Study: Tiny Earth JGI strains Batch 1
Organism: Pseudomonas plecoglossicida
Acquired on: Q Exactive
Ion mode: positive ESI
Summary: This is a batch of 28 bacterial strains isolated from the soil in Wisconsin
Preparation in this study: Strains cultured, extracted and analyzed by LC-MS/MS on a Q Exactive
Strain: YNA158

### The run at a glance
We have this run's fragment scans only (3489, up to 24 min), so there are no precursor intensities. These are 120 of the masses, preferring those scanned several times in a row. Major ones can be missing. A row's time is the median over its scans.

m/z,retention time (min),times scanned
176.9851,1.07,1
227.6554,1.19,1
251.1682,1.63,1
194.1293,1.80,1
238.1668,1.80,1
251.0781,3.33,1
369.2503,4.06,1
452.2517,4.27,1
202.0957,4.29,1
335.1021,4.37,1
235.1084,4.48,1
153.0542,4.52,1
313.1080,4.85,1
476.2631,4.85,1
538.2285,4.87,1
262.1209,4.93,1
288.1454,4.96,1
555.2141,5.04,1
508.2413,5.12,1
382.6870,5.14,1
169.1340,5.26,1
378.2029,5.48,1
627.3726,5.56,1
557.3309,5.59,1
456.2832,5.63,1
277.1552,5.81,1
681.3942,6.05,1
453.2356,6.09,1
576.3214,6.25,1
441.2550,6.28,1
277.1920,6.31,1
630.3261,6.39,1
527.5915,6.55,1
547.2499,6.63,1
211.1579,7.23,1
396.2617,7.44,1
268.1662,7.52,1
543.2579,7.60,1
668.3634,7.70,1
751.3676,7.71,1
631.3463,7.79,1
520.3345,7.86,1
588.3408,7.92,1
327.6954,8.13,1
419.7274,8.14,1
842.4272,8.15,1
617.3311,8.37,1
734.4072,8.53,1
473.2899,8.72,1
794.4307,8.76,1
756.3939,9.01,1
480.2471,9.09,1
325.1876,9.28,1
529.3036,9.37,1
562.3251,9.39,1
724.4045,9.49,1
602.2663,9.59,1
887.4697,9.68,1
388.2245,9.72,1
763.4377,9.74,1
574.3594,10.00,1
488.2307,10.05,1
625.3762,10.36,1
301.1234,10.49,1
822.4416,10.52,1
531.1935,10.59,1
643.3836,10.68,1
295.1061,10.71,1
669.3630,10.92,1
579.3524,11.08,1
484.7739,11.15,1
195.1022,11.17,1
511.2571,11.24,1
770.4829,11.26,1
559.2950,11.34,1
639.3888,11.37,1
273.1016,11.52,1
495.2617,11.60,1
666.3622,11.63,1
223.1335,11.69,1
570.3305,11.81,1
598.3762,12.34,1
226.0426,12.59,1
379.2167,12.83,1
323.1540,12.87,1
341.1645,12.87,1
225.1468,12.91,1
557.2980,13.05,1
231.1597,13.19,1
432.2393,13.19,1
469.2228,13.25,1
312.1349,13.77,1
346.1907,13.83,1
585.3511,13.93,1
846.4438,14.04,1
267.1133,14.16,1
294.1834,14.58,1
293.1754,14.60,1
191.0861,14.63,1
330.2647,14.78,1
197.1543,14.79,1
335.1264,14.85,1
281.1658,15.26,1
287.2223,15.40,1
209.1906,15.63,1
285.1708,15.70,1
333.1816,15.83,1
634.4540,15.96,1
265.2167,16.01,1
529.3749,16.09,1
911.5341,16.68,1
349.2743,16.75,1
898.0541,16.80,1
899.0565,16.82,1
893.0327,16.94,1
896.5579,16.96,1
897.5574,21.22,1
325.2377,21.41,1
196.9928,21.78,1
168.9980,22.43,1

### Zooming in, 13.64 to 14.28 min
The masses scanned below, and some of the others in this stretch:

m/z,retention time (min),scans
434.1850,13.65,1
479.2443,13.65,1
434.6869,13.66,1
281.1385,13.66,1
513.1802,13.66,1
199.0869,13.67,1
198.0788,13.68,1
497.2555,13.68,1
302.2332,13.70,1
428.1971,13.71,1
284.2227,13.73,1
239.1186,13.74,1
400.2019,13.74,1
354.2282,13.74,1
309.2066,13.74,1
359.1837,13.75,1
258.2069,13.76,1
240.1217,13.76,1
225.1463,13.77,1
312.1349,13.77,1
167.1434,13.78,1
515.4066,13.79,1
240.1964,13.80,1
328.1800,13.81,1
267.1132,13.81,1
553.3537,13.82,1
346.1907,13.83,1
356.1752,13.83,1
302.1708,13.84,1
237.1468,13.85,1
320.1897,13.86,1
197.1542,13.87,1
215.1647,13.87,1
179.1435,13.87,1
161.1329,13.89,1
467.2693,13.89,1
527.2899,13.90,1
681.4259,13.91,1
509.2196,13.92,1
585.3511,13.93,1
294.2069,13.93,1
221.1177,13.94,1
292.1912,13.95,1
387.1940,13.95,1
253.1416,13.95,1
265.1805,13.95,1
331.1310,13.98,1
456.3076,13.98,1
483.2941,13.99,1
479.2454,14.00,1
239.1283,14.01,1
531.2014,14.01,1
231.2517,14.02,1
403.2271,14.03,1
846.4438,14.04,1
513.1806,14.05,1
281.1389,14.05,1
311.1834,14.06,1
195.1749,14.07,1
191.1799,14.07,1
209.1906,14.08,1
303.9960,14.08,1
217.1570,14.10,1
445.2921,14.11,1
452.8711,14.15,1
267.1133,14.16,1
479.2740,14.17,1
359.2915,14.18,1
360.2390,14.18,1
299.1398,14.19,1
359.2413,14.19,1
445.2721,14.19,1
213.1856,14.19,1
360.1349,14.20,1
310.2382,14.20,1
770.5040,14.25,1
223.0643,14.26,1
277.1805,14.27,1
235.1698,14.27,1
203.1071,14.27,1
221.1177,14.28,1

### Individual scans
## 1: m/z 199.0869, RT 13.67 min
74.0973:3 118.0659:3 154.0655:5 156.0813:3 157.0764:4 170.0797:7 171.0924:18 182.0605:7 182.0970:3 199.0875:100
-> Likely formula C12H10N2O ([M+H]+, ion C12H11N2O+). Confidence 0.70.
Candidates for C12H10N2O [M+H]+, with the chance of each:
  O=C1CCC(c2c[nH]c3ccccc23)=N1 (in silico): 0.09
  4-(1H-indol-3-yl)-1,3-dihydropyrrol-2-one, O=C1CC(c2c[nH]c3ccccc23)=CN1: 0.07
  something else: 0.84
Peak formulas, by exact mass:
  199.0875 C12H11N2O+ precursor
  182.0605 C12H8NO+ (NH3 lost)
  171.0924 C11H11N2+ (CO lost)
  157.0764 C10H9N2+ (C2H2O lost)
  156.0813 C11H10N+ (HNCO lost)
  154.0655 C11H8N+ (CH3NO lost)
  118.0659 C8H8N+ (C4H3NO lost)

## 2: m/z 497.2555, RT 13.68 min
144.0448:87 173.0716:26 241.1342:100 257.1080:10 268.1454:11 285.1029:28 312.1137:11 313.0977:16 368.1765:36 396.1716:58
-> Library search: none. No confident formula.

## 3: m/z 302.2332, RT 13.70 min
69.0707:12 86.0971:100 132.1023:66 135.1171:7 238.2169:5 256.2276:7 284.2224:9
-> Likely formula C16H31NO4 ([M+H]+, ion C16H32NO4+). Confidence 0.99. Likely class: Carboxylic acids and derivatives.
Peak formulas, by exact mass:
  284.2224 C16H30NO3+ (H2O lost)
  256.2276 C15H30NO2+ (CH2O2 lost)
  238.2169 C15H28NO+ (CH2O2 + H2O lost)
  135.1171 C10H15+
  132.1023 C6H14NO2+ (C10H18O2 lost)
  86.0971 C5H12N+
  69.0707 C5H9+

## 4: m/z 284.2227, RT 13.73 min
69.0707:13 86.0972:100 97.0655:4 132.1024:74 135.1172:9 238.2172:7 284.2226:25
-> Comes out with scan 3, and together they fit one molecule, C16H31NO4, as [M+H]+ there and [M+H-H2O]+ here. The ion is then C16H30NO3+.
Peak formulas, by exact mass:
  284.2226 C16H30NO3+ precursor
  238.2172 C15H28NO+ (CH2O2 lost)
  135.1172 C10H15+ (C6H15NO3 lost)
  132.1024 C6H14NO2+ (C10H16O lost)
  97.0655 C6H9O+ (C10H21NO2 lost)
  86.0972 C5H12N+ (C11H18O3 lost)
  69.0707 C5H9+

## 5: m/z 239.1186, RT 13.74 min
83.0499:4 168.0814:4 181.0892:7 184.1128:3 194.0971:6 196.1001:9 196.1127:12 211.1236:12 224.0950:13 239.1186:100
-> Likely formula C15H14N2O ([M+H]+, ion C15H15N2O+). Confidence 0.89. Likely class: Indoles and derivatives.
Peak formulas, by exact mass:
  239.1186 C15H15N2O+ precursor
  224.0950 C14H12N2O+•
  211.1236 C14H15N2+ (CO lost)
  196.1127 C14H14N+ (HNCO lost)
  196.1001 C13H12N2+•
  194.0971 C14H12N+ (CH3NO lost)
  184.1128 C13H14N+ (C2HNO lost)
  181.0892 C13H11N+•
  168.0814 C12H10N+ (C3H5NO lost)
  83.0499 C5H7O+ (C10H8N2 lost)

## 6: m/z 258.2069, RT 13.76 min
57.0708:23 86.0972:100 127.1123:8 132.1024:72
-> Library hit: Leu-C8:0; C14H27NO3; [M+H]+; O=C(CCCCCCC)NC(CC(C)C)C(=O)O. Isomers are not excluded.
Peak formulas, by exact mass:
  132.1024 C6H14NO2+ (C8H14O lost)
  127.1123 C8H15O+ (C6H13NO2 lost)
  86.0972 C5H12N+ (C9H16O3 lost)
  57.0708 C4H9+

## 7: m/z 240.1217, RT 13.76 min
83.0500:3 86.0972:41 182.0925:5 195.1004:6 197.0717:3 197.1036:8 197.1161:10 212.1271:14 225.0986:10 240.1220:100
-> Ion formula C15H15N2O+; adduct and structure open. The selected precursor is its M+1 isotope peak.

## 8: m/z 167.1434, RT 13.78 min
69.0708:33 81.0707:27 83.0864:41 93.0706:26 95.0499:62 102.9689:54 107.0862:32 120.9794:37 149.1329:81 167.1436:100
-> Ion formula C11H19O+; adduct and structure open. Confidence 1.00.
Peak formulas, by exact mass:
  167.1436 C11H19O+ precursor
  149.1329 C11H17+ (H2O lost)
  107.0862 C8H11+ (C3H8O lost)
  95.0499 C6H7O+ (C5H12 lost)
  93.0706 C7H9+ (C4H10O lost)
  83.0864 C6H11+ (C5H8O lost)
  81.0707 C6H9+ (C5H10O lost)
  69.0708 C5H9+ (C6H10O lost)

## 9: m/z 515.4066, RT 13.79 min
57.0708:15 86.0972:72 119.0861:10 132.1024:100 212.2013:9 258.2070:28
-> Elutes with scan 6, and together they fit one molecule, C14H27NO3, as [M+H]+ there and [2M+H]+ here. That would make the ion C28H55N2O6+.
Peak formulas, by exact mass:
  258.2070 C14H28NO3+
  212.2013 C13H26NO+
  132.1024 C6H14NO2+
  119.0861 C9H11+
  86.0972 C5H12N+
  57.0708 C4H9+

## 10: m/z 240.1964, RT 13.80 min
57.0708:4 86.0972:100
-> Ion formula C14H26NO2+; adduct and structure open. Confidence 0.99.
Peak formulas, by exact mass:
  86.0972 C5H12N+ (C9H14O2 lost)
  57.0708 C4H9+ (C10H17NO2 lost)

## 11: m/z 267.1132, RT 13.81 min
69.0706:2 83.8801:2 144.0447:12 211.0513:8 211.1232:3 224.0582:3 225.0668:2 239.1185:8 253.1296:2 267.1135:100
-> Tentative composition C16H15N2O2+. Confidence 0.60.
Peak formulas, by exact mass:
  267.1135 C16H15N2O2+ precursor
  239.1185 C15H15N2O+ (CO lost)
  225.0668 C13H9N2O2+ (C3H6 lost)
  224.0582 C13H8N2O2+•
  211.1232 C14H15N2+ (C2O2 lost)
  211.0513 C12H7N2O2+ (C4H8 lost)
  144.0447 C9H6NO+ (C7H9NO lost)
  69.0706 C5H9+ (C11H6N2O2 lost)

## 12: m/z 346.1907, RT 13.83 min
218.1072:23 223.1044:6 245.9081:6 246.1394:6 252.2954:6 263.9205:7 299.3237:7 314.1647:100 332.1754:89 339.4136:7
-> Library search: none. No confident formula. Neutral losses: CH4O to 314.1647.

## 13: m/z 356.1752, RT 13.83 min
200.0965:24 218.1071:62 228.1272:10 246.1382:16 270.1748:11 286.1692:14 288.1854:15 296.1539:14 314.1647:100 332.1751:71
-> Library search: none. No confident formula. Neutral losses: C2H2O to 314.1647, C2H4O2 to 296.1539, C3H2O3 to 270.1748.

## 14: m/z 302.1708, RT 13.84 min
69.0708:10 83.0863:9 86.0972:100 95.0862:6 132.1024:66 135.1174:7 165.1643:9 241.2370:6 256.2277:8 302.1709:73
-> Elutes with scan 6, and the two masses fit one molecule, C14H27NO3, as [M+H]+ there and [M+2Na-H]+ here. Without that clue: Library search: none. No confident formula. Low-mass fragments fit 135.1174 C10H15+, 132.1024 C6H14NO2+, 95.0862 C7H11+, 86.0972 C5H12N+, 83.0863 C6H11+. Commonly read as 86.0972 (leucine or isoleucine immonium), though other structures fit.

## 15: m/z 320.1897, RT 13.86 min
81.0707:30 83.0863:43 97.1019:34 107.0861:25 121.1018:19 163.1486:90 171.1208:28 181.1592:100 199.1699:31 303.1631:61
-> Ion formula C15H30NO4S+; adduct and structure open. Confidence 1.00. Likely class: Carboxylic acids and derivatives.
Peak formulas, by exact mass:
  303.1631 C15H27O4S+ (NH3 lost)
  199.1699 C12H23O2+ (C3H7NO2S lost)
  181.1592 C12H21O+ (C3H9NO3S lost)
  171.1208 C10H19S+ (C5H11NO4 lost)
  163.1486 C12H19+
  121.1018 C9H13+
  107.0861 C8H11+
  97.1019 C7H13+
  83.0863 C6H11+
  81.0707 C6H9+

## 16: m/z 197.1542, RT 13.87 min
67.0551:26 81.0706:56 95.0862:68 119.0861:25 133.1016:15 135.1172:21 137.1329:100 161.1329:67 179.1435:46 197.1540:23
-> Ion formula C12H21O2+; adduct and structure open. Confidence 1.00.
Peak formulas, by exact mass:
  197.1540 C12H21O2+ precursor
  179.1435 C12H19O+ (H2O lost)
  161.1329 C12H17+ (2 H2O lost)
  137.1329 C10H17+ (C2H4O2 lost)
  135.1172 C10H15+ (C2H6O2 lost)
  133.1016 C10H13+
  119.0861 C9H11+
  95.0862 C7H11+ (C5H10O2 lost)
  81.0706 C6H9+ (C6H12O2 lost)
  67.0551 C5H7+ (C7H14O2 lost)

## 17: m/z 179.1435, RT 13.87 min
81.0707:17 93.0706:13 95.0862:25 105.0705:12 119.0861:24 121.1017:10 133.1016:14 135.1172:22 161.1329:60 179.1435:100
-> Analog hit: 10-Hydroxydecanoic acid | O=C(O)CCCCCCCCCO | [M+H-2H2O]+ | delta +26.0157 | +C2H2. (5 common, 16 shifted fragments) That gives C12H19O+. Probably C2H2 more (two carbons and a double bond); the site is not known. The formula is firmer than the structure.
Peak formulas, by exact mass:
  179.1435 C12H19O+ precursor
  161.1329 C12H17+ (H2O lost)
  135.1172 C10H15+ (C2H4O lost)
  133.1016 C10H13+ (C2H6O lost)
  121.1017 C9H13+ (C3H6O lost)
  119.0861 C9H11+ (C3H8O lost)
  105.0705 C8H9+ (C4H10O lost)
  95.0862 C7H11+ (C5H8O lost)
  93.0706 C7H9+ (C5H10O lost)
  81.0707 C6H9+ (C6H10O lost)

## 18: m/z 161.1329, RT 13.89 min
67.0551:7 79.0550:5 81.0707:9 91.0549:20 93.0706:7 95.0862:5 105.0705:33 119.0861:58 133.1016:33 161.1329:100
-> Ion formula C12H17+; adduct and structure open. Confidence 0.99.
Peak formulas, by exact mass:
  161.1329 C12H17+ precursor
  133.1016 C10H13+ (C2H4 lost)
  119.0861 C9H11+ (C3H6 lost)
  105.0705 C8H9+ (C4H8 lost)
  95.0862 C7H11+ (C5H6 lost)
  93.0706 C7H9+ (C5H8 lost)
  91.0549 C7H7+ (C5H10 lost)
  81.0707 C6H9+ (C6H8 lost)
  79.0550 C6H7+ (C6H10 lost)
  67.0551 C5H7+ (C7H10 lost)

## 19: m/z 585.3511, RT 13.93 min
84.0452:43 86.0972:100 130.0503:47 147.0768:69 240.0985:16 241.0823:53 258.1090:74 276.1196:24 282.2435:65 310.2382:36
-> Tentative composition C28H49N4O9+. Confidence 0.80.
Peak formulas, by exact mass:
  310.2382 C18H32NO3+
  282.2435 C17H32NO2+
  276.1196 C10H18N3O6+
  258.1090 C10H16N3O5+
  241.0823 C10H13N2O5+
  240.0985 C10H14N3O4+
  147.0768 C5H11N2O3+
  130.0503 C5H8NO3+
  86.0972 C5H12N+
  84.0452 C4H6NO+

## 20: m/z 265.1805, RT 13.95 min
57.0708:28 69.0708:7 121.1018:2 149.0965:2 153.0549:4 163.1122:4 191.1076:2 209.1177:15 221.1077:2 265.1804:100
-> Likely formula C16H24O3 ([M+H]+, ion C16H25O3+). Confidence 0.91.
Peak formulas, by exact mass:
  265.1804 C16H25O3+ precursor
  209.1177 C12H17O3+ (C4H8 lost)
  191.1076 C12H15O2+ (C4H10O lost)
  163.1122 C11H15O+ (C5H10O2 lost)
  153.0549 C8H9O3+ (C8H16 lost)
  149.0965 C10H13O+ (C6H12O2 lost)
  121.1018 C9H13+ (C7H12O3 lost)
  69.0708 C5H9+ (C11H16O3 lost)
  57.0708 C4H9+

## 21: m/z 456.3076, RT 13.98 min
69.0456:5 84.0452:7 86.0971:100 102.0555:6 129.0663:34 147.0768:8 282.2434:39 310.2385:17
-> Tentative composition C23H42N3O6+. Confidence 0.51.
Peak formulas, by exact mass:
  310.2385 C18H32NO3+ (C5H10N2O3 lost)
  282.2434 C17H32NO2+ (C6H10N2O4 lost)
  147.0768 C5H11N2O3+
  129.0663 C5H9N2O2+
  102.0555 C4H8NO2+
  86.0971 C5H12N+
  84.0452 C4H6NO+
  69.0456 C3H5N2+

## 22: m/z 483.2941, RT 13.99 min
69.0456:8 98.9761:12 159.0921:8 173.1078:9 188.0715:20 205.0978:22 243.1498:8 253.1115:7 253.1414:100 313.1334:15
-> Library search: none. No confident formula. Low-mass fragments fit 173.1078 C11H13N2+, 159.0921 C10H11N2+.

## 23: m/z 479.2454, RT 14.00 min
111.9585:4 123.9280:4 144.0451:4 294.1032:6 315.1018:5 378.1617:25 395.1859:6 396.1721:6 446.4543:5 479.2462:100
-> Tentative composition C30H31N4O2+. Confidence 0.66.
Peak formulas, by exact mass:
  479.2462 C30H31N4O2+ precursor
  396.1721 C25H22N3O2+ (C5H9N lost)
  378.1617 C25H20N3O+ (C5H11NO lost)
  315.1018 C19H13N3O2+•
  294.1032 C20H12N3+ (C10H19NO2 lost)
  144.0451 C9H6NO+

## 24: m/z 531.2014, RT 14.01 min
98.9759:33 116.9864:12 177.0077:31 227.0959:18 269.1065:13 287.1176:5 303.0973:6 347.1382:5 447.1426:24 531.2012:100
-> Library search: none. No confident formula.

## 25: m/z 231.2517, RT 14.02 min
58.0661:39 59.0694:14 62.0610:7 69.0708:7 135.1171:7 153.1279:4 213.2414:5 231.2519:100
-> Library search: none. No confident formula. Neutral losses: H2O to 213.2414.

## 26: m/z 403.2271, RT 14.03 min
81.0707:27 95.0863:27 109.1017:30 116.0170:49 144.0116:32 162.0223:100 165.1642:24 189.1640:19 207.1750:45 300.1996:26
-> Ion formula C19H35N2O5S+; adduct and structure open. Confidence 0.97. Likely class: Carboxylic acids and derivatives.
Peak formulas, by exact mass:
  300.1996 C16H30NO2S+ (C3H5NO3 lost)
  207.1750 C14H23O+ (C5H12N2O4S lost)
  189.1640 C14H21+
  165.1642 C12H21+
  162.0223 C5H8NO3S+
  144.0116 C5H6NO2S+
  116.0170 C4H6NOS+
  109.1017 C8H13+
  95.0863 C7H11+
  81.0707 C6H9+

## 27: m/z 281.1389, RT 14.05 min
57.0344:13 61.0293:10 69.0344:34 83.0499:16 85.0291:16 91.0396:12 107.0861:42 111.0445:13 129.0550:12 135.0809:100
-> Ion formula C15H21O5+; adduct and structure open. Confidence 1.00.
Candidates for C15H22O6 [M+H-H2O]+, with the chance of each:
  Cc1ccc(C2OC(CO)C(O)C(C(O)CO)O2)cc1C: 0.27
  Cc1ccc(C2OCC(O)C(C(O)C(O)CO)O2)cc1C: 0.09
  Cc1ccc(C2OCC(O)C(C(O)C(O)CO)O2)c(C)c1: 0.07
  something else: 0.57
Peak formulas, by exact mass:
  135.0809 C9H11O+ (C6H10O4 lost)
  129.0550 C6H9O3+ (C9H12O2 lost)
  111.0445 C6H7O2+ (C9H14O3 lost)
  107.0861 C8H11+ (C7H10O5 lost)
  91.0396 C3H7O3+ (C12H14O2 lost)
  85.0291 C4H5O2+ (C11H16O3 lost)
  83.0499 C5H7O+ (C10H14O4 lost)
  69.0344 C4H5O+
  61.0293 C2H5O2+
  57.0344 C3H5O+

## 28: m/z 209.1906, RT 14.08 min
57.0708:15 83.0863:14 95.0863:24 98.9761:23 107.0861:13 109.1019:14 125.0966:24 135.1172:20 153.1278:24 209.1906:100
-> Precursor ion composition C14H25O+; no structure assigned.
Peak formulas, by exact mass:
  209.1906 C14H25O+ precursor
  153.1278 C10H17O+ (C4H8 lost)
  135.1172 C10H15+ (C4H10O lost)
  125.0966 C8H13O+ (C6H12 lost)
  109.1019 C8H13+ (C6H12O lost)
  107.0861 C8H11+ (C6H14O lost)
  95.0863 C7H11+ (C7H14O lost)
  83.0863 C6H11+ (C8H14O lost)
  57.0708 C4H9+ (C10H16O lost)

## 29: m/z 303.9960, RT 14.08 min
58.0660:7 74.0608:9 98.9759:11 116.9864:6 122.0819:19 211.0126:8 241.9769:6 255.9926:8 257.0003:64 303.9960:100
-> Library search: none. No confident formula. Neutral losses: CH4S to 255.9926.

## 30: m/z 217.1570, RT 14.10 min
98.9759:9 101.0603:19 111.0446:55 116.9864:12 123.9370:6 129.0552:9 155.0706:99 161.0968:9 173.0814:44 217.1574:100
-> Ion formula C13H22NaO+; adduct and structure open. Another ion of the same compound would help confirm this. Much of the strong signal is not assigned to this ion.

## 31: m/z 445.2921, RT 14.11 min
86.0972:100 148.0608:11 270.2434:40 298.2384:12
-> Tentative composition C22H41N2O7+. Confidence 0.55.
Peak formulas, by exact mass:
  298.2384 C17H32NO3+ (C5H9NO4 lost)
  270.2434 C16H32NO2+ (C6H9NO5 lost)
  148.0608 C5H10NO4+
  86.0972 C5H12N+

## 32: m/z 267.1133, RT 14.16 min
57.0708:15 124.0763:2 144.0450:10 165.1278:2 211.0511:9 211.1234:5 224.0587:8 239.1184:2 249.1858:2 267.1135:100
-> Tentative composition C16H15N2O2+. Confidence 0.86.
Peak formulas, by exact mass:
  267.1135 C16H15N2O2+ precursor
  239.1184 C15H15N2O+ (CO lost)
  224.0587 C13H8N2O2+•
  211.1234 C14H15N2+ (C2O2 lost)
  211.0511 C12H7N2O2+ (C4H8 lost)
  144.0450 C9H6NO+ (C7H9NO lost)
  124.0763 C7H10NO+ (C9H5NO lost)
  57.0708 C4H9+

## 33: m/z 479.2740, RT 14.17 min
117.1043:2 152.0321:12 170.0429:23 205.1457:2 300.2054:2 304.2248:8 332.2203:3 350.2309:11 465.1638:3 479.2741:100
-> Likely formula C23H40N2O7 ([M+Na]+, ion C23H40N2NaO7+). Confidence 0.95.
Peak formulas, by exact mass:
  479.2741 C23H40N2NaO7+ precursor
  350.2309 C18H33NNaO4+ (C5H7NO3 lost)
  332.2203 C18H31NNaO3+ (C5H9NO4 lost)
  304.2248 C17H31NNaO2+ (C6H9NO5 lost)
  170.0429 C5H9NNaO4+
  152.0321 C5H7NNaO3+

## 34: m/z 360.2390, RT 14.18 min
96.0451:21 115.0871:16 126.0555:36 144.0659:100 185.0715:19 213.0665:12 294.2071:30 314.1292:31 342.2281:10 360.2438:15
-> Ion formula C18H34NO6+; adduct and structure open. Confidence 1.00.
Peak formulas, by exact mass:
  342.2281 C18H32NO5+ (H2O lost)
  294.2071 C17H28NO3+
  144.0659 C6H10NO3+
  126.0555 C6H8NO2+
  96.0451 C5H6NO+

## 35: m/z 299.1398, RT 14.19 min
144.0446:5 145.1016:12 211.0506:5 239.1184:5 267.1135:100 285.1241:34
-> [M+H]+ of C17H18N2O3; best candidate, uncertain: COC(=O)c1nc(CC(C)C)oc1-c1c[nH]c2ccccc12. Confidence 0.57. Likely class: Indoles and derivatives.
Candidates for C17H18N2O3 [M+H]+, with the chance of each:
  COC(=O)c1nc(CC(C)C)oc1-c1c[nH]c2ccccc12: 0.57
  something else: 0.43
Peak formulas, by exact mass:
  285.1241 C16H17N2O3+ (CH2 lost)
  267.1135 C16H15N2O2+ (CH4O lost)
  239.1184 C15H15N2O+ (C2H4O2 lost)
  211.0506 C12H7N2O2+ (C5H12O lost)
  145.1016 C11H13+ (C6H6N2O3 lost)
  144.0446 C9H6NO+ (C8H13NO2 lost)

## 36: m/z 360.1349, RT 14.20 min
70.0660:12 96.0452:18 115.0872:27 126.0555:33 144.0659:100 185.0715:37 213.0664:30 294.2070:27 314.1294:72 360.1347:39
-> Likely formula C21H17N3O3 ([M+H]+, ion C21H18N3O3+). Confidence 0.99. Likely class: Carboxylic acids and derivatives.
Candidates for C21H17N3O3 [M+H]+, with the chance of each:
  O=C(NC(Cc1ccccc1)C(=O)O)c1nccc2c1[nH]c1ccccc12: 0.44
  O=C(NC(Cc1ccccc1)C(=O)O)c1cc2c(cn1)[nH]c1ccccc12: 0.07
  something else: 0.49
Peak formulas, by exact mass:
  360.1347 C21H18N3O3+ precursor
  314.1294 C20H16N3O+ (CH2O2 lost)
  213.0664 C12H9N2O2+ (C9H9NO lost)
  185.0715 C11H9N2O+ (C10H9NO2 lost)
  144.0659 C6H10NO3+
  126.0555 C6H8NO2+
  96.0452 C5H6NO+
  70.0660 C4H8N+

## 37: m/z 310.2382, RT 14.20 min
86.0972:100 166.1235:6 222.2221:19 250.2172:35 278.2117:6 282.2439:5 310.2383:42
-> Ion formula C18H32NO3+; adduct and structure open. Confidence 0.95. Likely class: Carboxylic acids and derivatives.
Peak formulas, by exact mass:
  310.2383 C18H32NO3+ precursor
  282.2439 C17H32NO2+ (CO lost)
  278.2117 C17H28NO2+ (CH4O lost)
  250.2172 C16H28NO+ (C2H4O2 lost)
  222.2221 C15H28N+ (C3H4O3 lost)
  166.1235 C10H16NO+ (C8H16O2 lost)
  86.0972 C5H12N+

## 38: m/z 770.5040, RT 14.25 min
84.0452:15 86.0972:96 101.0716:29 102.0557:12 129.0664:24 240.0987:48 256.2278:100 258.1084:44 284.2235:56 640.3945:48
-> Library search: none. No confident formula. Low-mass fragments fit 129.0664 C5H9N2O2+, 102.0557 C4H8NO2+, 101.0716 C4H9N2O+, 86.0972 C5H12N+. Commonly read as 86.0972 (leucine or isoleucine immonium), though other structures fit.

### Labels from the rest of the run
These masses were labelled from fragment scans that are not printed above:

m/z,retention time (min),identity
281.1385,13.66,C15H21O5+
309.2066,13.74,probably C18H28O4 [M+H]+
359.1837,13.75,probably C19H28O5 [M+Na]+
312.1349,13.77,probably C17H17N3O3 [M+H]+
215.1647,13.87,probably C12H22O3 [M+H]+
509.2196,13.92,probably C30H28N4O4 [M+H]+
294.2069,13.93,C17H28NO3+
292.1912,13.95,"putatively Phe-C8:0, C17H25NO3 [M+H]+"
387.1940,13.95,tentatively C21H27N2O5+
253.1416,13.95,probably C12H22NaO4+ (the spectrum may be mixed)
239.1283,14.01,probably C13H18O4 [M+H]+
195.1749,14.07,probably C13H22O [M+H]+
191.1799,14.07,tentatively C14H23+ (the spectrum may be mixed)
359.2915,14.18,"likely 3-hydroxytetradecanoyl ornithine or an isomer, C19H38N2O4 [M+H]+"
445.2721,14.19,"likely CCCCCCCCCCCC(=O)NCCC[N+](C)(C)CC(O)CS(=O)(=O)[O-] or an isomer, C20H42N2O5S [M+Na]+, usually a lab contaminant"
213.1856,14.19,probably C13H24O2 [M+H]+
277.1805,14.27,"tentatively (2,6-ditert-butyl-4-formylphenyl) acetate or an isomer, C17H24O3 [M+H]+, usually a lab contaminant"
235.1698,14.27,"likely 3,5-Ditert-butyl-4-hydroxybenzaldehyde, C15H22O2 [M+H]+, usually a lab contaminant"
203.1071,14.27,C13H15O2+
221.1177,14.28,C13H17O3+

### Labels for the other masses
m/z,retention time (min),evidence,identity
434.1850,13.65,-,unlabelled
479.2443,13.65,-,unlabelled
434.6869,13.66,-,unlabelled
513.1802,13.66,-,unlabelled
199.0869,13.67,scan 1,probably C12H10N2O [M+H]+
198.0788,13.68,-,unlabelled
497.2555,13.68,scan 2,unlabelled
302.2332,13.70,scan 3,probably C16H31NO4 [M+H]+
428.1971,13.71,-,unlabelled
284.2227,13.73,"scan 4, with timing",probably [M+H-H2O]+ of the molecule that gives 302.2332 (C16H31NO4)
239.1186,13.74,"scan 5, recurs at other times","probably C15H14N2O [M+H]+ (perhaps background, or a peak's tail)"
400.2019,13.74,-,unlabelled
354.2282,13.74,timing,probably [M+NH4]+ of the molecule that gives 359.1837 (C19H28O5)
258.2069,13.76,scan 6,"putatively Leu-C8:0 or an isomer, C14H27NO3 [M+H]+"
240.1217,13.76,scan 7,perhaps an isotope peak of C15H15N2O+
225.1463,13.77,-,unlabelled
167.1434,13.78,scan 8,C11H19O+
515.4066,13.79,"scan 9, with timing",probably [2M+H]+ of the molecule that gives 258.2069 (putatively Leu-C8:0 or an isomer)
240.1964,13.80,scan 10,C14H26NO2+
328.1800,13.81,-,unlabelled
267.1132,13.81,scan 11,tentatively C16H15N2O2+
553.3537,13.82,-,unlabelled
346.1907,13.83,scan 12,unlabelled
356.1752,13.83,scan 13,unlabelled
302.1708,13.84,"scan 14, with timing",probably [M+2Na-H]+ of the molecule that gives 258.2069 (putatively Leu-C8:0 or an isomer)
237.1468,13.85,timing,probably [M+Na]+ of the molecule that gives 215.1647 (C12H22O3)
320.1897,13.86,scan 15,C15H30NO4S+
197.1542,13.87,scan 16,C12H21O2+
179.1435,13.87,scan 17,C12H19O+
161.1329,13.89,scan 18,C12H17+
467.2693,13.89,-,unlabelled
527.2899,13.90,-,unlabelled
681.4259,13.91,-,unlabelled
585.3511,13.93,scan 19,tentatively C28H49N4O9+
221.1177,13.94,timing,probably [M+H-H2O]+ of the molecule that gives 239.1283 (C13H18O4)
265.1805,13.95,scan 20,probably C16H24O3 [M+H]+
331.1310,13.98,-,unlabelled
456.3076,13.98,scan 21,tentatively C23H42N3O6+
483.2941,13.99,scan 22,unlabelled
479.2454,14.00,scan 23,tentatively C30H31N4O2+
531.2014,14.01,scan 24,unlabelled
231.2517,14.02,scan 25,unlabelled
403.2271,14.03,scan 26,C19H35N2O5S+
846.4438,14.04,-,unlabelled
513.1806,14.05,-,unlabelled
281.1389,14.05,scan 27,C15H21O5+
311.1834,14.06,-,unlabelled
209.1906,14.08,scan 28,C14H25O+
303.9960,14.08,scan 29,unlabelled
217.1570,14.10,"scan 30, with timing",probably [M+Na]+ of the molecule that gives 195.1749 (C13H22O)
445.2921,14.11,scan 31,tentatively C22H41N2O7+
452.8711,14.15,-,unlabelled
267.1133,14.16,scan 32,tentatively C16H15N2O2+
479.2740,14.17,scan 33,probably C23H40N2O7 [M+Na]+
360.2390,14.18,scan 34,C18H34NO6+
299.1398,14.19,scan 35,"tentatively COC(=O)c1nc(CC(C)C)oc1-c1c[nH]c2ccccc12, C17H18N2O3 [M+H]+"
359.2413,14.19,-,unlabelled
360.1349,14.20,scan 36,probably C21H17N3O3 [M+H]+
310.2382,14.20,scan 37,C18H32NO3+
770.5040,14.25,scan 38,unlabelled
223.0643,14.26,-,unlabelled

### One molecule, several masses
- At 13.70 min, 2 masses probably come from one molecule, C16H31NO4: 302.2332 [M+H]+ and 284.2227 [M+H-H2O]+.
- At 13.75 min, 2 masses probably come from one molecule, C19H28O5: 359.1837 [M+Na]+ and 354.2282 [M+NH4]+.
- At 13.76 min, 3 masses probably come from one molecule, putatively Leu-C8:0 or an isomer (C14H27NO3): 258.2069 [M+H]+, 302.1708 [M+2Na-H]+ and 515.4066 [2M+H]+.
- At 13.87 min, 2 masses probably come from one molecule, C12H22O3: 215.1647 [M+H]+ and 237.1468 [M+Na]+.
- At 14.01 min, 2 masses probably come from one molecule, C13H18O4: 239.1283 [M+H]+ and 221.1177 [M+H-H2O]+.
- At 14.07 min, 2 masses probably come from one molecule, C13H22O: 195.1749 [M+H]+ and 217.1570 [M+Na]+.